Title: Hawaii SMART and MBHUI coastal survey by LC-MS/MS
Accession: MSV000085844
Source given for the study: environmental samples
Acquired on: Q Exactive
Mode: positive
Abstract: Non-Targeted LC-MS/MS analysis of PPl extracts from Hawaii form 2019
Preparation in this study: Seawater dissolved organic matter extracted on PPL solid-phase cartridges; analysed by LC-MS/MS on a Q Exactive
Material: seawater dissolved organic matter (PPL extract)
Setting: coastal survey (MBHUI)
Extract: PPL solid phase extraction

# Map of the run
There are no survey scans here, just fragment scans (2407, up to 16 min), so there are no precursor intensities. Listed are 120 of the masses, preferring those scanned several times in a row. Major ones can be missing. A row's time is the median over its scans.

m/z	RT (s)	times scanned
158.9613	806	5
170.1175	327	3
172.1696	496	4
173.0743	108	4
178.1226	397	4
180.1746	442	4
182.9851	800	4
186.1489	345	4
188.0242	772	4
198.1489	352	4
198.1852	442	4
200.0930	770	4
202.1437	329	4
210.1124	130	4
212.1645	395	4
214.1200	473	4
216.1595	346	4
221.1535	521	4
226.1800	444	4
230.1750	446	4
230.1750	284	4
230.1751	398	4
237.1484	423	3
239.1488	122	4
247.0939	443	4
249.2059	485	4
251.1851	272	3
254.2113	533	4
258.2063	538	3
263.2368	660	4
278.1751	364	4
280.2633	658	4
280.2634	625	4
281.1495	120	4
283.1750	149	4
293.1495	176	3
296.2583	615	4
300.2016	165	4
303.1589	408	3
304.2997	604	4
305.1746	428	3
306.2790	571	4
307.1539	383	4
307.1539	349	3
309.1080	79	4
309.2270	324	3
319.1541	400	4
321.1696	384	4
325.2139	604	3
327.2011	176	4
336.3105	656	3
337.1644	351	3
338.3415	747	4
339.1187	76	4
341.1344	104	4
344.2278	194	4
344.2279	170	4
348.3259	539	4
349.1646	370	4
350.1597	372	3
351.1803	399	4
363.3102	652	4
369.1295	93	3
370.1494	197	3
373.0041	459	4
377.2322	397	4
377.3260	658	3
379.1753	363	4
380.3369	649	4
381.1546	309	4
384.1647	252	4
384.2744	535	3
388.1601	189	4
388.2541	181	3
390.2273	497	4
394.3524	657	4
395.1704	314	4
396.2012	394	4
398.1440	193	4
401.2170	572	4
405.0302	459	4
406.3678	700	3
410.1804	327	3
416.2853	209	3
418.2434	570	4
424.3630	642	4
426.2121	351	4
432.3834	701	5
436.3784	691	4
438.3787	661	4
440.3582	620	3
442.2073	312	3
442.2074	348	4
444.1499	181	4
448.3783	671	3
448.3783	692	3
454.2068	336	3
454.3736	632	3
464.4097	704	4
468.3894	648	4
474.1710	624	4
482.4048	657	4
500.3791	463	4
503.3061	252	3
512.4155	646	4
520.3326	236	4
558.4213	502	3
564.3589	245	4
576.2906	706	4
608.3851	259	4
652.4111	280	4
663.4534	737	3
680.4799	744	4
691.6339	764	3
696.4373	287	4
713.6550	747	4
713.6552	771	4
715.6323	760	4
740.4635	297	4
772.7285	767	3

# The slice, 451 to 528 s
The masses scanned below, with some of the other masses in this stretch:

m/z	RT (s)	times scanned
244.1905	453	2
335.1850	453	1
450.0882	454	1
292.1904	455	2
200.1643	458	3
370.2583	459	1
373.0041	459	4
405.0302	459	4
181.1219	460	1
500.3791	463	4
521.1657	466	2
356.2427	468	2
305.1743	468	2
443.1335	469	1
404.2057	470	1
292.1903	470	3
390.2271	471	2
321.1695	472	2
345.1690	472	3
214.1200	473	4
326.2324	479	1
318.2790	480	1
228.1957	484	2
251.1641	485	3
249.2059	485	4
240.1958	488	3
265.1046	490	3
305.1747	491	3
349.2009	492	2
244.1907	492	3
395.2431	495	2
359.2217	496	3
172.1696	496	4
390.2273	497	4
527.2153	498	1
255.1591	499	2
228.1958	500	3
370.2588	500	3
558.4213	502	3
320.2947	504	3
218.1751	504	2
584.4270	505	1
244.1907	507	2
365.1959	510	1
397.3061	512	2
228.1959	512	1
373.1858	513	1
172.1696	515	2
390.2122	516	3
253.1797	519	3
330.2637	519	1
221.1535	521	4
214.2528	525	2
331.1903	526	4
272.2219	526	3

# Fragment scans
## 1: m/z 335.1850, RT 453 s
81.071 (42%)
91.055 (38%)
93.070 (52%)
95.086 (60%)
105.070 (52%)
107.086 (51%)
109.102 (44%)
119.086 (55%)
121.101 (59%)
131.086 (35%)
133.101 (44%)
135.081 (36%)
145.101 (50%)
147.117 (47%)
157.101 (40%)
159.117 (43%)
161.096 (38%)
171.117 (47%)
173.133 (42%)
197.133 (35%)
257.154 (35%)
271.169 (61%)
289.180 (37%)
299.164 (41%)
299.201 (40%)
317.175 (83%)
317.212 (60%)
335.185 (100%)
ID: Ion formula C19H27O5+; adduct and structure open.
Assigned peaks: 335.185 precursor; 289.180 C18H25O3+ loss of CH2O2; 271.169 C18H23O2+ loss of CH2O2 + H2O; 257.154 C17H21O2+ loss of C2H6O3; 197.133 C15H17+; 173.133 C13H17+; 171.117 C13H15+; 161.096 C11H13O+; 159.117 C12H15+; 157.101 C12H13+; 147.117 C11H15+; 145.101 C11H13+; 135.081 C9H11O+; 133.101 C10H13+; 131.086 C10H11+; 121.101 C9H13+; 119.086 C9H11+; 109.102 C8H13+; 107.086 C8H11+; 105.070 C8H9+; 95.086 C7H11+; 93.070 C7H9+; 91.055 C7H7+; 81.071 C6H9+

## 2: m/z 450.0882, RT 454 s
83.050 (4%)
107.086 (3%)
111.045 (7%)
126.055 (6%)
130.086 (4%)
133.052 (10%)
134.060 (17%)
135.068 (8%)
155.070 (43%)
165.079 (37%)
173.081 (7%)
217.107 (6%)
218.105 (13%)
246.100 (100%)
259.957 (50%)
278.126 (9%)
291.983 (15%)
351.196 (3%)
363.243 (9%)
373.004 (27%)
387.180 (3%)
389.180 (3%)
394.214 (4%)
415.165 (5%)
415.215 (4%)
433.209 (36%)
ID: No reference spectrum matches. No confident formula. Fragments with one fitting formula: 155.070 C8H11O3+, 134.060 C8H8NO+, 126.055 C6H8NO2+, 111.045 C6H7O2+.

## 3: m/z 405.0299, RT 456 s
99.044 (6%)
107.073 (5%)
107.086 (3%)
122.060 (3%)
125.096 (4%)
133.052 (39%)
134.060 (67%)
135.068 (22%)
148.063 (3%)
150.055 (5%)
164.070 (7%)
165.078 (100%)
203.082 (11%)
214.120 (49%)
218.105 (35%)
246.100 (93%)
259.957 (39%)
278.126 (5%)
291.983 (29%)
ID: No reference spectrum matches. No confident formula. Fragments with one fitting formula: 134.060 C8H8NO+, 99.044 C5H7O2+.

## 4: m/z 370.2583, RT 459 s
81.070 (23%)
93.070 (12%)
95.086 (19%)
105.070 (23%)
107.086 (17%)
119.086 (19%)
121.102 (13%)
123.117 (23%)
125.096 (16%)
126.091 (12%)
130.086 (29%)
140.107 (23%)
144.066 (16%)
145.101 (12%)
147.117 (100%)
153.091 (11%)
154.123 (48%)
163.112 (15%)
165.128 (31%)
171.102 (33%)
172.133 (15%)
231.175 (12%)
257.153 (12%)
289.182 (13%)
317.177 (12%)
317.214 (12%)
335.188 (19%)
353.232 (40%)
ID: Ion formula probably C20H36NO5+.
Assigned peaks: 172.133 C9H18NO2+; 171.102 C9H15O3+; 165.128 C11H17O+; 163.112 C11H15O+; 154.123 C9H16NO+; 153.091 C9H13O2+; 147.117 C11H15+; 145.101 C11H13+; 125.096 C8H13O+; 123.117 C9H15+; 121.102 C9H13+; 119.086 C9H11+; 107.086 C8H11+; 105.070 C8H9+; 95.086 C7H11+; 93.070 C7H9+; 81.070 C6H9+

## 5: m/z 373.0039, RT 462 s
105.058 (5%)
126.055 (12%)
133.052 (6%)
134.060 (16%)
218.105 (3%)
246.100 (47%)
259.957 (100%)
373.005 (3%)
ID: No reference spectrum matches. No confident formula. Fragments with one fitting formula: 134.060 C8H8NO+, 126.055 C6H8NO2+.

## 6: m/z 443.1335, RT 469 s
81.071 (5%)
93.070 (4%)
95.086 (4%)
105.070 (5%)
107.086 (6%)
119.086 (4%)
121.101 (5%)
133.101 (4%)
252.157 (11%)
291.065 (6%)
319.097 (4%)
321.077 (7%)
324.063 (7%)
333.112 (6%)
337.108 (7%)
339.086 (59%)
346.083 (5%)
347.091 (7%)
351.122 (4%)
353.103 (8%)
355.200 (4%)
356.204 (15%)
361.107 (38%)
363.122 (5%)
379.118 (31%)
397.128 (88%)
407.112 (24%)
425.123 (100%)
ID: C23H23O9+; most likely C23H22O9 as [M+H]+. No structure assigned.
Assigned peaks: 397.128 C22H21O7+ loss of CH2O2; 379.118 C22H19O6+ loss of CH2O2 + H2O; 361.107 C22H17O5+; 353.103 C20H17O6+ loss of C3H6O3; 339.086 C19H15O6+; 337.108 C20H17O5+; 333.112 C21H17O4+; 321.077 C19H13O5+; 319.097 C20H15O4+; 291.065 C18H11O4+; 133.101 C10H13+; 121.101 C9H13+; 119.086 C9H11+; 107.086 C8H11+; 105.070 C8H9+; 95.086 C7H11+; 93.070 C7H9+; 81.071 C6H9+

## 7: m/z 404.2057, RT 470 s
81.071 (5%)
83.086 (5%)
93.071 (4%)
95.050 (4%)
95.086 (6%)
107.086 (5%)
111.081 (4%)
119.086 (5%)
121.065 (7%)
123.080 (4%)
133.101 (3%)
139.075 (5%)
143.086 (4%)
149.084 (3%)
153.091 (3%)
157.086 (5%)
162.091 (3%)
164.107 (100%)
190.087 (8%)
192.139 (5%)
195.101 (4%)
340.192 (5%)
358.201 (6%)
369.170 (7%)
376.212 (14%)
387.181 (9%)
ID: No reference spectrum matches. Ranked ion formulas (unconfirmed): C22H30NO6+ 0.73. The first would be C22H29NO6 as [M+H]+. Under C22H30NO6+: fragments: 387.181 C22H27O6+, 369.170 C22H25O5+, 340.192 C21H26NO3+, 195.101 C11H15O3+, 192.139 C12H18NO+, 190.087 C11H12NO2+, 164.107 C10H14NO+, 157.086 C8H13O3+, 139.075 C8H11O2+, 123.080 C8H11O+, 121.065 C8H9O+, 119.086 C9H11+, 107.086 C8H11+, 95.086 C7H11+, 95.050 C6H7O+, 83.086 C6H11+, 81.071 C6H9+. Neutral losses: CO to 376.212.

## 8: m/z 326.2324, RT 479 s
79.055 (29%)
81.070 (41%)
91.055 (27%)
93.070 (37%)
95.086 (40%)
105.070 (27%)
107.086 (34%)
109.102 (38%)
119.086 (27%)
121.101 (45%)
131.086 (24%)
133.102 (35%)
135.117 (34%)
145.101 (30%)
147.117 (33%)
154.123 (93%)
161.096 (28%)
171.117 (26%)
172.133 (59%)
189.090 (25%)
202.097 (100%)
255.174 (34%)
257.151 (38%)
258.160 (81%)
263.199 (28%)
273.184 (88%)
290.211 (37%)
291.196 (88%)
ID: Ion formula C18H32NO4+; adduct and structure open.
Assigned peaks: 291.196 C18H27O3+ loss of H2O + NH3; 255.174 C18H23O+; 172.133 C9H18NO2+; 171.117 C13H15+; 161.096 C11H13O+; 154.123 C9H16NO+; 147.117 C11H15+; 145.101 C11H13+; 135.117 C10H15+; 133.102 C10H13+; 131.086 C10H11+; 121.101 C9H13+; 119.086 C9H11+; 109.102 C8H13+; 107.086 C8H11+; 105.070 C8H9+; 95.086 C7H11+; 93.070 C7H9+; 91.055 C7H7+; 81.070 C6H9+; 79.055 C6H7+

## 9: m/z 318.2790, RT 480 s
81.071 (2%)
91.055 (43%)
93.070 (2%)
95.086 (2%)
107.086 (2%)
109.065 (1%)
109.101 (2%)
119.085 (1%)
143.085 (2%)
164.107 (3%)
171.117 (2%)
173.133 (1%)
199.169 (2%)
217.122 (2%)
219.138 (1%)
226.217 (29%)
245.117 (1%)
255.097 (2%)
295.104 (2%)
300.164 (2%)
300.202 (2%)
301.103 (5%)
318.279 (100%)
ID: C21H36NO+; most likely C21H36NO as [M]+. No structure assigned.
Assigned peaks: 318.279 precursor; 226.217 C14H28NO+ loss of C7H8; 171.117 C13H15+; 164.107 C10H14NO+; 95.086 C7H11+; 91.055 C7H7+; 81.071 C6H9+
Candidates for C21H36NO [M]+, with the chance of each: 0.18 CC(=O)CCCCCCCCCC[N+](C)(C)Cc1ccccc1 (in silico); 0.82 not listed

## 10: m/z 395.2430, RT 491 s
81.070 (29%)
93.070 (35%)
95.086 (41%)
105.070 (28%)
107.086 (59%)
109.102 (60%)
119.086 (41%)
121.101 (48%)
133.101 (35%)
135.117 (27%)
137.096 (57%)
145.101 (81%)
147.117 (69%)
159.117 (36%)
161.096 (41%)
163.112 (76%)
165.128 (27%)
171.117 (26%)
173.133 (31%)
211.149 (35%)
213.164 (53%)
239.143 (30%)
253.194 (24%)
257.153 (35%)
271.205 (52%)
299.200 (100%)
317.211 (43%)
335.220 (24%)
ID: C22H35O6+; most likely C22H34O6 as [M+H]+. No structure assigned.
Assigned peaks: 213.164 C16H21+; 211.149 C16H19+; 173.133 C13H17+; 171.117 C13H15+; 165.128 C11H17O+; 163.112 C11H15O+; 161.096 C11H13O+; 159.117 C12H15+; 147.117 C11H15+; 145.101 C11H13+; 137.096 C9H13O+; 135.117 C10H15+; 133.101 C10H13+; 121.101 C9H13+; 119.086 C9H11+; 109.102 C8H13+; 107.086 C8H11+; 105.070 C8H9+; 95.086 C7H11+; 93.070 C7H9+; 81.070 C6H9+

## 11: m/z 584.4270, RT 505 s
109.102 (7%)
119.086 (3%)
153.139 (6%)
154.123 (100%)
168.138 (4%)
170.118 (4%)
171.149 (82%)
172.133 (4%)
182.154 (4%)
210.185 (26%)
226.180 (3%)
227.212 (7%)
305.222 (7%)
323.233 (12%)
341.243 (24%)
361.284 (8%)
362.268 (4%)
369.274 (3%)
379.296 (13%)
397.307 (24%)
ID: Ion formula probably C31H58N3O7+.
Assigned peaks: 397.307 C22H41N2O4+; 379.296 C22H39N2O3+; 323.233 C18H31N2O3+; 305.222 C18H29N2O2+; 227.212 C13H27N2O+; 210.185 C13H24NO+; 182.154 C11H20NO+; 171.149 C9H19N2O+; 170.118 C9H16NO2+; 154.123 C9H16NO+; 153.139 C9H17N2+; 109.102 C8H13+

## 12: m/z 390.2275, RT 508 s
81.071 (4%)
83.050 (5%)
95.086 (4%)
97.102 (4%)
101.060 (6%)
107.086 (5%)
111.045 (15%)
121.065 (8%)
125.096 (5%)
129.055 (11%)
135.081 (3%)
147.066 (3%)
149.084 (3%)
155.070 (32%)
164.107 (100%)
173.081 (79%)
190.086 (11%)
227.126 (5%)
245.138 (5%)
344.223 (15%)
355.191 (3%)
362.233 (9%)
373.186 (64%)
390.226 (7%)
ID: Ion formula C22H32NO5+; adduct and structure open.
Assigned peaks: 390.226 precursor; 362.233 C21H32NO4+ loss of CO; 344.223 C21H30NO3+ loss of CH2O2; 190.086 C11H12NO2+; 173.081 C8H13O4+; 164.107 C10H14NO+; 155.070 C8H11O3+; 129.055 C6H9O3+; 125.096 C8H13O+; 121.065 C8H9O+; 111.045 C6H7O2+; 107.086 C8H11+; 101.060 C5H9O2+; 83.050 C5H7O+

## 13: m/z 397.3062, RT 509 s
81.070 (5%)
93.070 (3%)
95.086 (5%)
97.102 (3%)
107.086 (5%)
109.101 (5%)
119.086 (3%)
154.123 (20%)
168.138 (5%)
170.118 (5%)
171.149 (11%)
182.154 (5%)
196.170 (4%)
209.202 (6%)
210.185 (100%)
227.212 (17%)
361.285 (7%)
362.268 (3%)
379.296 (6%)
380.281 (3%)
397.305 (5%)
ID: Ion formula C22H41N2O4+; adduct and structure open.
Assigned peaks: 397.305 precursor; 379.296 C22H39N2O3+ loss of H2O; 227.212 C13H27N2O+; 210.185 C13H24NO+; 209.202 C13H25N2+; 196.170 C12H22NO+; 182.154 C11H20NO+; 171.149 C9H19N2O+; 170.118 C9H16NO2+; 168.138 C10H18NO+; 154.123 C9H16NO+; 109.101 C8H13+; 107.086 C8H11+; 95.086 C7H11+; 81.070 C6H9+

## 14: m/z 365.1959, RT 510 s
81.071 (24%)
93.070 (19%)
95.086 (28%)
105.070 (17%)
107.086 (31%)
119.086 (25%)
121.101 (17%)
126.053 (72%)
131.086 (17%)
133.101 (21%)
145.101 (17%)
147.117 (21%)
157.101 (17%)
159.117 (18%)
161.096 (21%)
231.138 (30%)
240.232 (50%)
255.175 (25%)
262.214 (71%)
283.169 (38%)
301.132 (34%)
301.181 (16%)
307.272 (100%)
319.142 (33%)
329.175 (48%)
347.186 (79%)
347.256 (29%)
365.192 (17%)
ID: C20H29O6+; most likely C20H28O6 as [M+H]+. No structure assigned.
Assigned peaks: 347.186 C20H27O5+ loss of H2O; 329.175 C20H25O4+ loss of 2 H2O; 301.181 C19H25O3+ loss of CH2O2 + H2O; 255.175 C18H23O+; 231.138 C15H19O2+; 161.096 C11H13O+; 159.117 C12H15+; 157.101 C12H13+; 147.117 C11H15+; 145.101 C11H13+; 133.101 C10H13+; 131.086 C10H11+; 121.101 C9H13+; 119.086 C9H11+; 107.086 C8H11+; 105.070 C8H9+; 95.086 C7H11+; 93.070 C7H9+; 81.071 C6H9+

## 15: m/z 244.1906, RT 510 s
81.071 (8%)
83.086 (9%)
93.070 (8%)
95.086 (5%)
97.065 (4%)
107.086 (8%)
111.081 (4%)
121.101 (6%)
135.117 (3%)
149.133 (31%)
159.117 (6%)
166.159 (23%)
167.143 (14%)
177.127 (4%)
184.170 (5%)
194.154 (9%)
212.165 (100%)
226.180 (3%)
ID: C13H26NO3+; most likely C13H25NO3 as [M+H]+. No structure assigned.
Assigned peaks: 212.165 C12H22NO2+ loss of CH4O; 194.154 C12H20NO+; 184.170 C11H22NO+ loss of C2H4O2; 167.143 C11H19O+ loss of C2H7NO2; 166.159 C11H20N+ loss of C2H6O3; 159.117 C12H15+; 149.133 C11H17+; 121.101 C9H13+; 111.081 C7H11O+; 107.086 C8H11+; 97.065 C6H9O+; 95.086 C7H11+; 93.070 C7H9+; 83.086 C6H11+; 81.071 C6H9+

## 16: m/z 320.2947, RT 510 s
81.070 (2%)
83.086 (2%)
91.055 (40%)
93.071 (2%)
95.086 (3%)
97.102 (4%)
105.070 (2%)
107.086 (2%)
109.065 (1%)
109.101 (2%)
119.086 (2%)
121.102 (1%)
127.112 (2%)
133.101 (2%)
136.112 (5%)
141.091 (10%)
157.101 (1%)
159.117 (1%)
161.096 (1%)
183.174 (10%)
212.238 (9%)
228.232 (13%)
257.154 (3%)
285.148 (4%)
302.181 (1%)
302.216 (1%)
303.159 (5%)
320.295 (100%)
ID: Ion formula C21H38NO+; adduct and structure open.
Assigned peaks: 320.295 precursor; 228.232 C14H30NO+ loss of C7H8; 212.238 C14H30N+; 183.174 C12H23O+; 136.112 C9H14N+; 127.112 C8H15O+; 119.086 C9H11+; 109.101 C8H13+; 107.086 C8H11+; 105.070 C8H9+; 97.102 C7H13+; 95.086 C7H11+; 91.055 C7H7+; 83.086 C6H11+; 81.070 C6H9+

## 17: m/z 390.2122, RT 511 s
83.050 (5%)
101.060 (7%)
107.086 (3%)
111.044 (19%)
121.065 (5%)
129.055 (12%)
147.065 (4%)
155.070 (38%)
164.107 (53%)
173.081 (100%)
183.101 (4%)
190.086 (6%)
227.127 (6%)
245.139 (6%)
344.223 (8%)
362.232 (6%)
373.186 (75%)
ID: Ion formula C18H32NO8+; adduct and structure open.
Assigned peaks: 373.186 C18H29O8+ loss of NH3; 245.139 C12H21O5+; 190.086 C11H12NO2+; 183.101 C10H15O3+; 173.081 C8H13O4+; 164.107 C10H14NO+; 155.070 C8H11O3+; 129.055 C6H9O3+; 121.065 C8H9O+; 111.044 C6H7O2+; 101.060 C5H9O2+; 83.050 C5H7O+

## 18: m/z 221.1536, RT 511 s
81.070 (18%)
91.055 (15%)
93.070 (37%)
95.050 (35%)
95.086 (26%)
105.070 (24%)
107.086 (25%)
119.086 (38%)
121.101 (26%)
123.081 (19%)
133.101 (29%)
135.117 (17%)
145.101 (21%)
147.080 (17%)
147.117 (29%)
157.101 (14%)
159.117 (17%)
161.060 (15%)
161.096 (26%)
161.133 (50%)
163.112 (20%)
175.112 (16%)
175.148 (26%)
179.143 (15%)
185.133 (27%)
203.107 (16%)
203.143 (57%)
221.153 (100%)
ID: Ion formula C14H21O2+; adduct and structure open.
Assigned peaks: 221.153 precursor; 203.143 C14H19O+ loss of H2O; 185.133 C14H17+ loss of 2 H2O; 179.143 C12H19O+ loss of C2H2O; 175.148 C13H19+ loss of CH2O2; 175.112 C12H15O+ loss of C2H6O; 163.112 C11H15O+ loss of C3H6O; 161.133 C12H17+ loss of C2H4O2; 161.096 C11H13O+ loss of C3H8O; 159.117 C12H15+ loss of C2H6O2; 157.101 C12H13+; 147.117 C11H15+ loss of C3H6O2; 147.080 C10H11O+ loss of C4H10O; 145.101 C11H13+ loss of C3H8O2; 135.117 C10H15+ loss of C4H6O2; 133.101 C10H13+ loss of C4H8O2; 123.081 C8H11O+ loss of C6H10O; 121.101 C9H13+; 119.086 C9H11+; 107.086 C8H11+; 105.070 C8H9+; 95.086 C7H11+; 95.050 C6H7O+; 93.070 C7H9+; 91.055 C7H7+; 81.070 C6H9+

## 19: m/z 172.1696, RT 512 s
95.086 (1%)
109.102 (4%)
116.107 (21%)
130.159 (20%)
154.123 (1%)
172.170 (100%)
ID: C10H22NO+; most likely C10H21NO as [M+H]+. No structure assigned.
Assigned peaks: 172.170 precursor; 130.159 C8H20N+ loss of C2H2O; 116.107 C6H14NO+ loss of C4H8; 109.102 C8H13+
Candidates for C10H21NO [M+H]+, with the chance of each: 0.14 N,N-Dibutylacetamide, CCCCN(CCCC)C(C)=O; 0.86 not listed

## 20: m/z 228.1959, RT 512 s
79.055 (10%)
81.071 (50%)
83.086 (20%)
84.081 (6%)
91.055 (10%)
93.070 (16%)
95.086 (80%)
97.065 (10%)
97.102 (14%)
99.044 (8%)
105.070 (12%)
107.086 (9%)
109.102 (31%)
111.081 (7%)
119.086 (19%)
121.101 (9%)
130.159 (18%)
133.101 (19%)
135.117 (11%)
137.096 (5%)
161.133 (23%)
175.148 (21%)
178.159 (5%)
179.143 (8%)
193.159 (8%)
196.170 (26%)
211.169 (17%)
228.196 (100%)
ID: Ion formula C13H26NO2+; adduct and structure open.
Assigned peaks: 228.196 precursor; 211.169 C13H23O2+ loss of NH3; 196.170 C12H22NO+ loss of CH4O; 193.159 C13H21O+ loss of H2O + NH3; 179.143 C12H19O+; 178.159 C12H20N+; 175.148 C13H19+ loss of 2 H2O + NH3; 161.133 C12H17+; 135.117 C10H15+; 133.101 C10H13+; 130.159 C8H20N+ loss of C5H6O2; 121.101 C9H13+; 119.086 C9H11+; 111.081 C7H11O+; 109.102 C8H13+; 107.086 C8H11+; 105.070 C8H9+; 99.044 C5H7O2+; 97.102 C7H13+; 97.065 C6H9O+; 95.086 C7H11+; 93.070 C7H9+; 91.055 C7H7+; 84.081 C5H10N+; 83.086 C6H11+; 81.071 C6H9+; 79.055 C6H7+

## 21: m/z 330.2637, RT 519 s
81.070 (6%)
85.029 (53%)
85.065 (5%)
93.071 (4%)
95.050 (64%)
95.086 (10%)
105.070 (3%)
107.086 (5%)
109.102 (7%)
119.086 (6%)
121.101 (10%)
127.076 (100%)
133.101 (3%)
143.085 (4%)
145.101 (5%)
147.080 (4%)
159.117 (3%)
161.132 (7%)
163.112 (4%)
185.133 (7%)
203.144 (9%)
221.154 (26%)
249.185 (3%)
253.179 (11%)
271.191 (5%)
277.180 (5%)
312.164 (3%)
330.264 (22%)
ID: C18H36NO4+; most likely C18H32O4 as [M+NH4]+. No structure assigned.
Assigned peaks: 330.264 precursor; 271.191 C15H27O4+ loss of C3H9N; 163.112 C11H15O+; 161.132 C12H17+; 147.080 C10H11O+; 145.101 C11H13+; 127.076 C7H11O2+; 121.101 C9H13+; 119.086 C9H11+; 109.102 C8H13+; 107.086 C8H11+; 95.086 C7H11+; 95.050 C6H7O+; 85.065 C5H9O+; 85.029 C4H5O2+; 81.070 C6H9+

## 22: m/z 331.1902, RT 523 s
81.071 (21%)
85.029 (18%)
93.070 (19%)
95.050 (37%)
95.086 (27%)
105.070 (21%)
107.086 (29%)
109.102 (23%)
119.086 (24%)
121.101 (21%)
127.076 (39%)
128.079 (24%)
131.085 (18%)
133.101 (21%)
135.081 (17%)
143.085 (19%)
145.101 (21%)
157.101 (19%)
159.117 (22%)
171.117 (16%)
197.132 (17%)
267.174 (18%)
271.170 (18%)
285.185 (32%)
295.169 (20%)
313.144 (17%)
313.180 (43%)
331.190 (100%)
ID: Ion formula C20H27O4+; adduct and structure open.
Assigned peaks: 331.190 precursor; 285.185 C19H25O2+ loss of CH2O2; 271.170 C18H23O2+ loss of C2H4O2; 267.174 C19H23O+ loss of CH2O2 + H2O; 197.132 C15H17+; 171.117 C13H15+; 159.117 C12H15+; 157.101 C12H13+; 145.101 C11H13+; 143.085 C11H11+; 135.081 C9H11O+; 133.101 C10H13+; 131.085 C10H11+; 127.076 C7H11O2+; 121.101 C9H13+; 119.086 C9H11+; 109.102 C8H13+; 107.086 C8H11+; 105.070 C8H9+; 95.086 C7H11+; 95.050 C6H7O+; 93.070 C7H9+; 85.029 C4H5O2+; 81.071 C6H9+

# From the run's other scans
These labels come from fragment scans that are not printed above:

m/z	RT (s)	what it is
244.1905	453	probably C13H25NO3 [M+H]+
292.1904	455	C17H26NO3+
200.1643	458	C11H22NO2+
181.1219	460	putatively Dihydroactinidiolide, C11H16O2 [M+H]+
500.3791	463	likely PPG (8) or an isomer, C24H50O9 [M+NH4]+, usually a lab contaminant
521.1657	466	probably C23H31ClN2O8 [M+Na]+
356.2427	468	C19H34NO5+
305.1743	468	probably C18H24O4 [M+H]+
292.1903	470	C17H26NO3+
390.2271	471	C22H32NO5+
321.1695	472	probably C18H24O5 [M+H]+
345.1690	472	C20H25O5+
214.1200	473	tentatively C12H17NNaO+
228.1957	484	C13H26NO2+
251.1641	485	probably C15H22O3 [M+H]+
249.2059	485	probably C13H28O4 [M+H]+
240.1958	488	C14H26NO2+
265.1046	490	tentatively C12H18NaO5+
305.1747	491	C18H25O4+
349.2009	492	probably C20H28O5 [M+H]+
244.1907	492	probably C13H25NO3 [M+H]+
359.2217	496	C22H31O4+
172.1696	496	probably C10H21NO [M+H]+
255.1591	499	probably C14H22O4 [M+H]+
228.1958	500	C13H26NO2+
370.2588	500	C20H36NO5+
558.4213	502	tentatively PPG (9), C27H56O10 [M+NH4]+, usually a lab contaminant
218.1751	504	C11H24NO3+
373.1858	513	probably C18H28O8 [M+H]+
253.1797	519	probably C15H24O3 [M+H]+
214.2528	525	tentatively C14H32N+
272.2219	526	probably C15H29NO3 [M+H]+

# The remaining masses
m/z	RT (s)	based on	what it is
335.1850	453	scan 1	C19H27O5+
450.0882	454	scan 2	unknown
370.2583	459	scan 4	tentatively C20H36NO5+
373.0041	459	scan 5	unknown
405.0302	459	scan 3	unknown
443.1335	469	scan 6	probably C23H22O9 [M+H]+
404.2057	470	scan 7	unknown
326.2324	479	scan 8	C18H32NO4+
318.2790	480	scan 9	probably C21H36NO [M]+
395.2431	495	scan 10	probably C22H34O6 [M+H]+
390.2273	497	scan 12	C22H32NO5+
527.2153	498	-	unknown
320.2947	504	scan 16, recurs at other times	C21H38NO+ (perhaps background, or a peak's tail)
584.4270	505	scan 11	tentatively C31H58N3O7+
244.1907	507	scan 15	probably C13H25NO3 [M+H]+
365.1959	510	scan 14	probably C20H28O6 [M+H]+
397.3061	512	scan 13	C22H41N2O4+
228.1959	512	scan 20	C13H26NO2+
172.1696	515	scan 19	probably C10H21NO [M+H]+
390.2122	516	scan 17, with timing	probably [M+NH4]+ of the molecule that gives 373.1858 (C18H28O8)
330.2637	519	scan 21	probably C18H32O4 [M+NH4]+
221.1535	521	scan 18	C14H21O2+
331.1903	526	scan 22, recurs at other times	C20H27O4+ (perhaps background, or a peak's tail)

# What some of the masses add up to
- At 513 s, 2 masses probably come from one molecule, C18H28O8: 373.1858 [M+H]+ and 390.2122 [M+NH4]+.